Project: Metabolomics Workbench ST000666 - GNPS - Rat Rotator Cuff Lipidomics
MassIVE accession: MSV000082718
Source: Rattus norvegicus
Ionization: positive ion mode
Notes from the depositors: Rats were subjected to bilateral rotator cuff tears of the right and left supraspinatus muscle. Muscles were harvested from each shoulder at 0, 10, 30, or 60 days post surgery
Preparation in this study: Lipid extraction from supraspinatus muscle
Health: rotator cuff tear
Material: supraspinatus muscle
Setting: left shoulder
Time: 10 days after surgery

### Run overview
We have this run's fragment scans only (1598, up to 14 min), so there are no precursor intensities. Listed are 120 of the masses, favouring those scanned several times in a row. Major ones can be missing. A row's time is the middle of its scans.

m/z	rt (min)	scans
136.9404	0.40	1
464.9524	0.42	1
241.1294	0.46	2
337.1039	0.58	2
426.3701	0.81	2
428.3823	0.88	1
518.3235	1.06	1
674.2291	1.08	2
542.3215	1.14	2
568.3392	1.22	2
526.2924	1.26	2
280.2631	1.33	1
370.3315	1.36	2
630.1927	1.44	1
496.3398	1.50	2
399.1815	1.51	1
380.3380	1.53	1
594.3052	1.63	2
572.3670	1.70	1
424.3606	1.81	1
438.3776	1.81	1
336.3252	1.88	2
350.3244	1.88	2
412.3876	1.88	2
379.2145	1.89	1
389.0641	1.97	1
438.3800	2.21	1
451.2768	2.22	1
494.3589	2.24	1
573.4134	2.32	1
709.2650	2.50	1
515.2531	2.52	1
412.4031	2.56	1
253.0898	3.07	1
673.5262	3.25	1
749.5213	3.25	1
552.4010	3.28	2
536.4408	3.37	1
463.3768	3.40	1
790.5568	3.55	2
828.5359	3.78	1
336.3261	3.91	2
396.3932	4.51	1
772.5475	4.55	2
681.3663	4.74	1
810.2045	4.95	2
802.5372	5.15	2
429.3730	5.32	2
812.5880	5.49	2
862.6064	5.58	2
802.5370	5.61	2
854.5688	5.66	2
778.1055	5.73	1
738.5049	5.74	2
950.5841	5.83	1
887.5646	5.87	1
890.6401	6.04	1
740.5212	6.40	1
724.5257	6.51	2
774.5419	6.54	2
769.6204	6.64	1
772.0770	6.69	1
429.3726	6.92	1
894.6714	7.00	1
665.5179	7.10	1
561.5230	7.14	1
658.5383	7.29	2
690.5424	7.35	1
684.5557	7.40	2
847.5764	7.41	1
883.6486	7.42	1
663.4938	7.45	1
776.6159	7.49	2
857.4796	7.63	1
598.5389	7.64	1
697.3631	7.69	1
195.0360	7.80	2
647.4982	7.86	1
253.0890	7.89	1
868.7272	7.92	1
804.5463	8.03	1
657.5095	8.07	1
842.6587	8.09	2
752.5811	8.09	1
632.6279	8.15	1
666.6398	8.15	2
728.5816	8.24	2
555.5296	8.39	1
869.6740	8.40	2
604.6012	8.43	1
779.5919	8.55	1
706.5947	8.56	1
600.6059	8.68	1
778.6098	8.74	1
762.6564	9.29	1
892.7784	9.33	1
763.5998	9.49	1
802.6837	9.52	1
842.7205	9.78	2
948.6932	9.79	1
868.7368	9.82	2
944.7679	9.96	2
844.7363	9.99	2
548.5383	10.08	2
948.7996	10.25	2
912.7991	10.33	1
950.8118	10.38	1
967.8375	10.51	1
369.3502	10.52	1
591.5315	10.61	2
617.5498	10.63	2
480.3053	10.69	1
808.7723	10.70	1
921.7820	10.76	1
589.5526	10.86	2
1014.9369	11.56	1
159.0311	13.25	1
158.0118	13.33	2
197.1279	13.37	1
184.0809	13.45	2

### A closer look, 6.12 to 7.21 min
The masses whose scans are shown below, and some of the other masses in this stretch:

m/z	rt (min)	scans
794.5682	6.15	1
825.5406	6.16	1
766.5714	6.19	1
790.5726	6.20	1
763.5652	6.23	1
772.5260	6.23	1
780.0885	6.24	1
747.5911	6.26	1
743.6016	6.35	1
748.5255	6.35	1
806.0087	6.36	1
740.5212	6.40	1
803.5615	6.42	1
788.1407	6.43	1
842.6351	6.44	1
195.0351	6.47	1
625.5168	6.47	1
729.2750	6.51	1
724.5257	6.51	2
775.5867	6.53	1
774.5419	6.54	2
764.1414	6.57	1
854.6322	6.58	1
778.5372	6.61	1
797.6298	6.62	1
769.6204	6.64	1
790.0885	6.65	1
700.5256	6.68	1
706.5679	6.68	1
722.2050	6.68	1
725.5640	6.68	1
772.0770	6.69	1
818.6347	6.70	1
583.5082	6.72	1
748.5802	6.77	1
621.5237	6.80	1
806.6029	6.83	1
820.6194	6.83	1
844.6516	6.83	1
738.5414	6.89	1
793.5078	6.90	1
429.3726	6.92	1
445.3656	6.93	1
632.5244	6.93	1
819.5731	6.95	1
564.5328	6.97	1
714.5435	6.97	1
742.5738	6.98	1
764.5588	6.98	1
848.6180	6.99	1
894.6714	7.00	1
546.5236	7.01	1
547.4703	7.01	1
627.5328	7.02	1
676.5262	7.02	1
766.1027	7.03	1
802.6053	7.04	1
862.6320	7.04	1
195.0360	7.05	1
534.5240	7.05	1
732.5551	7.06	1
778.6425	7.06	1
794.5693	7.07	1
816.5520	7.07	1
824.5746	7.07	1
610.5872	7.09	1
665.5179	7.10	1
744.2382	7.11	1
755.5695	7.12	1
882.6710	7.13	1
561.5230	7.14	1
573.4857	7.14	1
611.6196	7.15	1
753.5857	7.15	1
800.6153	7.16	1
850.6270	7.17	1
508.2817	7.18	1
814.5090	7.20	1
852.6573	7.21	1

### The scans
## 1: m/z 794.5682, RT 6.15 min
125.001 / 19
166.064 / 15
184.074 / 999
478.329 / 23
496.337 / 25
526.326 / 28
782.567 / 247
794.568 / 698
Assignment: The ion is C45H81NO8P+. Estimated probability 0.94.
Peak assignments: 184.074 C5H15NO4P+; 794.568 C45H81NO8P+ (precursor)

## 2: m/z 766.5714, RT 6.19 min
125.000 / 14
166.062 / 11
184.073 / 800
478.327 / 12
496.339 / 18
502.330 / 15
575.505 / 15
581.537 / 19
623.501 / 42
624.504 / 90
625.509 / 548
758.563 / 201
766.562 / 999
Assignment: Lipid: PC O-36:5 (C44H80NO7P, [M+H]+). Sum composition; the individual chains are not resolved.
Peak assignments: 184.073 C5H15NO4P+

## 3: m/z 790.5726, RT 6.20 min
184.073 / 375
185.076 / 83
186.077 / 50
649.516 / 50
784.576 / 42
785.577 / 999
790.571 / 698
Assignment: The ion is C46H81NO7P+.

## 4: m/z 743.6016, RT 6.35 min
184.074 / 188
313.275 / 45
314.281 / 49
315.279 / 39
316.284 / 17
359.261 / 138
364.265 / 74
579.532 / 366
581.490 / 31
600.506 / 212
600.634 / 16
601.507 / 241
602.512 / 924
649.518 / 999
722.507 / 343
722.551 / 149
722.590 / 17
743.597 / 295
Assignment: Ranked ion formulas (unconfirmed): C42H84N2O6P+ 0.12. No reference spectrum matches.

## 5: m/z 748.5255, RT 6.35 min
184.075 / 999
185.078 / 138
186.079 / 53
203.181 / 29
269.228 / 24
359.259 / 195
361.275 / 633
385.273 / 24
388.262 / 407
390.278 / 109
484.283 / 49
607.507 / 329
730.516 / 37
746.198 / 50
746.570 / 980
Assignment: The ion is C43H75NO7P+. Estimated probability 0.99.
Peak assignments: 184.075 C12H10NO+; 359.259 C23H35O3+; 361.275 C23H37O3+; 484.283 C25H43NO6P+

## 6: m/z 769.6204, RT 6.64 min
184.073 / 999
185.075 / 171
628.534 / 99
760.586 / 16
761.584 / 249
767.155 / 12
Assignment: Precursor ion composition C44H86N2O6P+; no structure assigned.
Peak assignments: 184.073 C5H15NO4P+

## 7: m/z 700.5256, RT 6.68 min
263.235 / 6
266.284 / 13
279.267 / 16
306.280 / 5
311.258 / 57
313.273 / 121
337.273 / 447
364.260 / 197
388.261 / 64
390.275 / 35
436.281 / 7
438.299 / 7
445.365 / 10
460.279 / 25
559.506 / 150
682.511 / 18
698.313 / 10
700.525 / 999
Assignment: The ion is C39H75NO7P+. Estimated probability 1.00. Class: Glycerophospholipids.
Peak assignments: 311.258 C19H35O3+; 313.273 C19H37O3+; 337.273 C21H37O3+; 364.260 C18H39NO4P+; 388.261 C20H39NO4P+; 390.275 C20H41NO4P+; 559.506 C37H67O3+; 700.525 C39H75NO7P+ (precursor)

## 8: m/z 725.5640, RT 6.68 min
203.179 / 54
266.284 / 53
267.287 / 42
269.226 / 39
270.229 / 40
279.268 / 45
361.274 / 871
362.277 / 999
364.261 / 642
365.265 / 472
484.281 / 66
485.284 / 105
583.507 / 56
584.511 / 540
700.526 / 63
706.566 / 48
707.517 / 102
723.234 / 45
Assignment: Ranked ion formulas (unconfirmed): C41H77N2O8+ 0.20. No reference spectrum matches.

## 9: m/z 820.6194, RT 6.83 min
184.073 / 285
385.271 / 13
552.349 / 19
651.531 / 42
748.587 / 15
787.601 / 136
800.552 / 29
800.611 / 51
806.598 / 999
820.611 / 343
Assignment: Tentative composition C48H87NO7P+.

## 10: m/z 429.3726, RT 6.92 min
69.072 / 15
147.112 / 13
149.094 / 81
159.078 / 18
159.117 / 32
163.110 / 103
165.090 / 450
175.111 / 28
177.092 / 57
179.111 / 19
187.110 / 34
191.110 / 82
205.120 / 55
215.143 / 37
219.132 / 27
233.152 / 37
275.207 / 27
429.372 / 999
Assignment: The ion is C29H49O2+. A better scan would help confirm this.

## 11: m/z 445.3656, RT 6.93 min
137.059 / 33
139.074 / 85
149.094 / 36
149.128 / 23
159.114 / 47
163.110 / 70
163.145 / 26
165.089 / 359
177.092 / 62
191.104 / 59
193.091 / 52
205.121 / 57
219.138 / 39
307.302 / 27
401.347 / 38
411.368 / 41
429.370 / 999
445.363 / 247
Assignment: The ion is C29H49O3+. A better scan would help confirm this.

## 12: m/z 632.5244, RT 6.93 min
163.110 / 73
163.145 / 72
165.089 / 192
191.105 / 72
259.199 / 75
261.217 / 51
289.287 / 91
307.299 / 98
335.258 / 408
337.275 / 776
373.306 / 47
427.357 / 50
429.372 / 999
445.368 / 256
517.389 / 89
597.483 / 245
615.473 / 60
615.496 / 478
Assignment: No formula scored well. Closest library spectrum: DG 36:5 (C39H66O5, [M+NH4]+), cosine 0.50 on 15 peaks; too weak to name it.

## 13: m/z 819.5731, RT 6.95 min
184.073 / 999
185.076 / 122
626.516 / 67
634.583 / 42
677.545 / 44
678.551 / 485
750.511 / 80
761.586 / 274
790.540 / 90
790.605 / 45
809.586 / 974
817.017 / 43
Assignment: Tentative composition C47H81NO8P+. What was isolated is the M+1 isotope of that ion. Estimated probability 0.83.

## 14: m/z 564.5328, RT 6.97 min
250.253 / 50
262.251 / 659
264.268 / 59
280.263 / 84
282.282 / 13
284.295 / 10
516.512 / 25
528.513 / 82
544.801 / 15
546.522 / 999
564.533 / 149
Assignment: A weak lead: Cer 36:2;O2, C36H69NO3, [M+H]+. Estimated probability 0.58.
Peak assignments: 250.253 C17H32N+; 264.268 C18H34N+; 280.263 C18H34NO+; 528.513 C36H66NO+ loss of 2 H2O; 546.522 C36H68NO2+ loss of H2O; 564.533 C36H70NO3+ (precursor)

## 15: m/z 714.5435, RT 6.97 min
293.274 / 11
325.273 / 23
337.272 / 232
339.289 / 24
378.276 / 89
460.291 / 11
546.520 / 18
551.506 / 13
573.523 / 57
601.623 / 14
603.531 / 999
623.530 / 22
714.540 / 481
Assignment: Tentative composition C40H77NO7P+. A better scan would help confirm this.

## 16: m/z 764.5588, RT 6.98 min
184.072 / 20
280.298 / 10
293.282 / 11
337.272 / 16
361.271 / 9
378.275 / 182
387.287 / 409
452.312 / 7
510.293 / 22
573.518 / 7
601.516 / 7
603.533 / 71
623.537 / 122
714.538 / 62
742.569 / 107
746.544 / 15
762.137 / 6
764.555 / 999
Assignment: The ion is C44H79NO7P+.

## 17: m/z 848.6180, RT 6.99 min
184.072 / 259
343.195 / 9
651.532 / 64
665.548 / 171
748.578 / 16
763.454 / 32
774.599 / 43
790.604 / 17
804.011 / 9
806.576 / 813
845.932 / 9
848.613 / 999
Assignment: Tentative composition C49H87NO8P+. A better scan would help confirm this.

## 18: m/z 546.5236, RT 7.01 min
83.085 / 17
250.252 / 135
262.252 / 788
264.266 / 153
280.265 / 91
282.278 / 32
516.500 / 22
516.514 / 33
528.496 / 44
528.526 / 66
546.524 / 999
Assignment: Appears at about the same time as scan 14, and together they fit one molecule, C36H69NO3, as [M+H]+ there and [M+H-H2O]+ here. A weak lead: Cer 36:2;O2, C36H69NO3, [M+H-H2O]+. Estimated probability 0.62.
Peak assignments: 250.252 C17H32N+; 262.252 C18H32N+; 280.265 C18H34NO+; 282.278 C18H36NO+; 516.514 C35H66NO+ loss of CH2O; 546.524 C36H68NO2+ (precursor)

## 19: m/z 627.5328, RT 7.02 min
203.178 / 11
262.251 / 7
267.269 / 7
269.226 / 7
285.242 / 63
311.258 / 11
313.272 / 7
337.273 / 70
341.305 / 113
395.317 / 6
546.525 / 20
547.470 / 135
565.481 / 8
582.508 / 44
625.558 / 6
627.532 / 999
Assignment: Tentative composition C41H71O4+.
Peak assignments: 203.178 C15H23+; 267.269 C18H35O+; 269.226 C20H29+; 285.242 C17H33O3+; 311.258 C19H35O3+; 337.273 C21H37O3+; 341.305 C21H41O3+; 395.317 C24H43O4+; 547.470 C35H63O4+ loss of C6H8; 627.532 C41H71O4+ (precursor)

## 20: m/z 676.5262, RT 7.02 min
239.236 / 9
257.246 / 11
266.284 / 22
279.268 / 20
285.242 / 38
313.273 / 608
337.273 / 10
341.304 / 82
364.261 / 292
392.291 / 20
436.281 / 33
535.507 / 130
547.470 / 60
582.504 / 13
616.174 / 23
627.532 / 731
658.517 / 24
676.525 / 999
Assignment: A weak lead: PE O-32:1, C37H74NO7P, [M+H]+. Estimated probability 0.58.
Peak assignments: 285.242 C17H33O3+; 313.273 C19H37O3+; 341.304 C21H41O3+; 364.261 C18H39NO4P+; 436.281 C21H43NO6P+; 535.507 C35H67O3+; 547.470 C35H63O4+; 676.525 C37H75NO7P+ (precursor)

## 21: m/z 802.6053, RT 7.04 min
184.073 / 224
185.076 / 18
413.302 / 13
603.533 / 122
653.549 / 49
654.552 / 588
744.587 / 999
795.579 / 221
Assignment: Tentative composition C46H86NNaO6P+. This ion alone may not settle the call.

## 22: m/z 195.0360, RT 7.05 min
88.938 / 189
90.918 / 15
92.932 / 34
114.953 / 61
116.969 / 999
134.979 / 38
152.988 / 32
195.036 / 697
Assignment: Reads as inorganic or metal-containing ion. Estimated probability 0.80.

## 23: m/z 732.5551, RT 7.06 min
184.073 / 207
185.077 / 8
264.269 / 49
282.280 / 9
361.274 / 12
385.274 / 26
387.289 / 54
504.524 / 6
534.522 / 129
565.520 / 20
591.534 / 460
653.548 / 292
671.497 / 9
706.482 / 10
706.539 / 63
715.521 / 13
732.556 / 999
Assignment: Tentative composition C40H79NO8P+. A better scan would help confirm this. Estimated probability 0.67.
Peak assignments: 184.073 C5H15NO4P+; 264.269 C18H34N+; 385.274 C25H37O3+; 387.289 C25H39O3+; 534.522 C35H68NO2+; 565.520 C36H69O4+; 591.534 C38H71O4+; 706.539 C38H77NO8P+ loss of C2H2; 732.556 C40H79NO8P+ (precursor)

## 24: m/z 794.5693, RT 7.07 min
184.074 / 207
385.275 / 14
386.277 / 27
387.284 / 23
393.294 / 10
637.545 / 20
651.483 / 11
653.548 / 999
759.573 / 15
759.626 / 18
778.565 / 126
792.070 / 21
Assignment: Tentative composition C45H81NO8P+.

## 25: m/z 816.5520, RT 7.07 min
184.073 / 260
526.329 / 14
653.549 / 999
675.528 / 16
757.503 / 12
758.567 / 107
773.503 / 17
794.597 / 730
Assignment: Tentative composition C45H80NNaO8P+.

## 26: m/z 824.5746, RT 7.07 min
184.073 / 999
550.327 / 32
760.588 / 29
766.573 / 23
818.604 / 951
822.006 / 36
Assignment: A weak lead: PC 38:5;O, C46H82NO9P, [M+H]+. Estimated probability 0.61.
Peak assignments: 184.073 C5H15NO4P+

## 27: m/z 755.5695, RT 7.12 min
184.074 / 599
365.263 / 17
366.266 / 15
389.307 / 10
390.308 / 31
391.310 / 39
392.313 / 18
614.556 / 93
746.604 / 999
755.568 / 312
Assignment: Tentative composition C42H80N2O7P+. A better scan would help confirm this. Some main peaks are unassigned, so the spectrum may be mixed.

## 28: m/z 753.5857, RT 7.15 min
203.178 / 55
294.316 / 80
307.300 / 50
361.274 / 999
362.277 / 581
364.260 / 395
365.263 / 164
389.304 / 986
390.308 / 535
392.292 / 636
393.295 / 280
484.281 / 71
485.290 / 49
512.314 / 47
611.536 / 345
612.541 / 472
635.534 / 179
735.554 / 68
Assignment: Ranked ion formulas (unconfirmed): C43H82N2O6P+ 0.09. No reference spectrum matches.

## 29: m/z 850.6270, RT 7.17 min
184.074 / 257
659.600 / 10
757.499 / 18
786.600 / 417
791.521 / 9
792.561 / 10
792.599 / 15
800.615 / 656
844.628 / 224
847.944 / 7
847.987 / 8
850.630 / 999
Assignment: Tentative composition C49H89NO8P+.
Peak assignments: 184.074 C5H15NO4P+; 786.600 C44H85NO8P+ loss of C5H4; 800.615 C45H87NO8P+ loss of C4H2; 850.630 C49H89NO8P+ (precursor)

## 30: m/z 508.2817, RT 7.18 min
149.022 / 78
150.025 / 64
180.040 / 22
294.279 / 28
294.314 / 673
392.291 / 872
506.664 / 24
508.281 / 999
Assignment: Ranked ion formulas (unconfirmed): C26H42N3O5S+ 0.10. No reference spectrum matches.

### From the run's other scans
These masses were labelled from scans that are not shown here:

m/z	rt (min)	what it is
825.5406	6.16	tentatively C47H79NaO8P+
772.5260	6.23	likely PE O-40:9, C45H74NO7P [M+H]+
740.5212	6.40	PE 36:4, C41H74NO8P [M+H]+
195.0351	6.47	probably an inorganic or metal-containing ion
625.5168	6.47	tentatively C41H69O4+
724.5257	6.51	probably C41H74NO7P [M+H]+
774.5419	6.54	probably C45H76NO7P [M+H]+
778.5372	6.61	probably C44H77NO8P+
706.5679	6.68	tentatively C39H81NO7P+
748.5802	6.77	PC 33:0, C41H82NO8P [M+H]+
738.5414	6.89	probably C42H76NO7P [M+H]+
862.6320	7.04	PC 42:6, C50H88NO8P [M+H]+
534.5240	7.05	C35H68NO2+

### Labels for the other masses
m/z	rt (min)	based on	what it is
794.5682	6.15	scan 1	C45H81NO8P+
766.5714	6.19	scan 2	PC O-36:5, C44H80NO7P [M+H]+
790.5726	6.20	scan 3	probably C46H81NO7P+
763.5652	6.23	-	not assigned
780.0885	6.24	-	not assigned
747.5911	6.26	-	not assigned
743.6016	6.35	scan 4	not assigned
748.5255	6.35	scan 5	C43H75NO7P+
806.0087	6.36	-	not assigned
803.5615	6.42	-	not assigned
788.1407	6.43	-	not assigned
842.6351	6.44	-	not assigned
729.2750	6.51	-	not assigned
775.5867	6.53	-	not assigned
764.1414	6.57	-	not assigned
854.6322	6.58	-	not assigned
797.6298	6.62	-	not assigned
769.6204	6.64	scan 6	C44H86N2O6P+
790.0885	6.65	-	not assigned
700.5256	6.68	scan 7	C39H75NO7P+
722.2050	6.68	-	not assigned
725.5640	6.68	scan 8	not assigned
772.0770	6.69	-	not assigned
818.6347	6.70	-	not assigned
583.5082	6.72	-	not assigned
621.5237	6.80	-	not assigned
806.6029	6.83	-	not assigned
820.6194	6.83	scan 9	tentatively C48H87NO7P+
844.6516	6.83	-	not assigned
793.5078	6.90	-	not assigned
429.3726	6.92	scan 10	probably C29H49O2+
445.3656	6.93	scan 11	probably C29H49O3+
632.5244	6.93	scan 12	not assigned
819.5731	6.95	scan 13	perhaps an isotope peak of C47H81NO8P+
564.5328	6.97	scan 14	tentatively Cer 36:2;O2, C36H69NO3 [M+H]+
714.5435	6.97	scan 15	tentatively C40H77NO7P+
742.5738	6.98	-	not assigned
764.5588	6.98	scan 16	probably C44H79NO7P+
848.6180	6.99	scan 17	tentatively C49H87NO8P+
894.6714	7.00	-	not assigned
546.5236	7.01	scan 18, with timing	probably [M+H-H2O]+ of the molecule that gives 564.5328 (tentatively Cer 36:2;O2)
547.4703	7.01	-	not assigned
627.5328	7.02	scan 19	tentatively C41H71O4+
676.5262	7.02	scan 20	tentatively PE O-32:1, C37H74NO7P [M+H]+
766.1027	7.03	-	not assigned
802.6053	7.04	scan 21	tentatively C46H86NNaO6P+
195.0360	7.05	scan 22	probably an inorganic or metal-containing ion
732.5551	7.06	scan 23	tentatively C40H79NO8P+
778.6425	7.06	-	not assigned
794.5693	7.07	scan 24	tentatively C45H81NO8P+
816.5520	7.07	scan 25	tentatively C45H80NNaO8P+
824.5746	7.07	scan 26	tentatively PC 38:5;O, C46H82NO9P [M+H]+
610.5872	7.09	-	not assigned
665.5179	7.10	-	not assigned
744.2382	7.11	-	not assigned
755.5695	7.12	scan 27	tentatively C42H80N2O7P+ (the spectrum may be mixed)
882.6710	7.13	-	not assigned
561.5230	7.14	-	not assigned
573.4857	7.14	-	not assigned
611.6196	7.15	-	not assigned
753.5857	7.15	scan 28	not assigned
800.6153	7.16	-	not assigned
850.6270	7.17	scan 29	tentatively C49H89NO8P+
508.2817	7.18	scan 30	not assigned
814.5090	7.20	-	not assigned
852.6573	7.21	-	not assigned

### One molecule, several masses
- At 6.97 min, 2 masses probably come from one molecule, tentatively Cer 36:2;O2 (C36H69NO3): 564.5328 [M+H]+ and 546.5236 [M+H-H2O]+.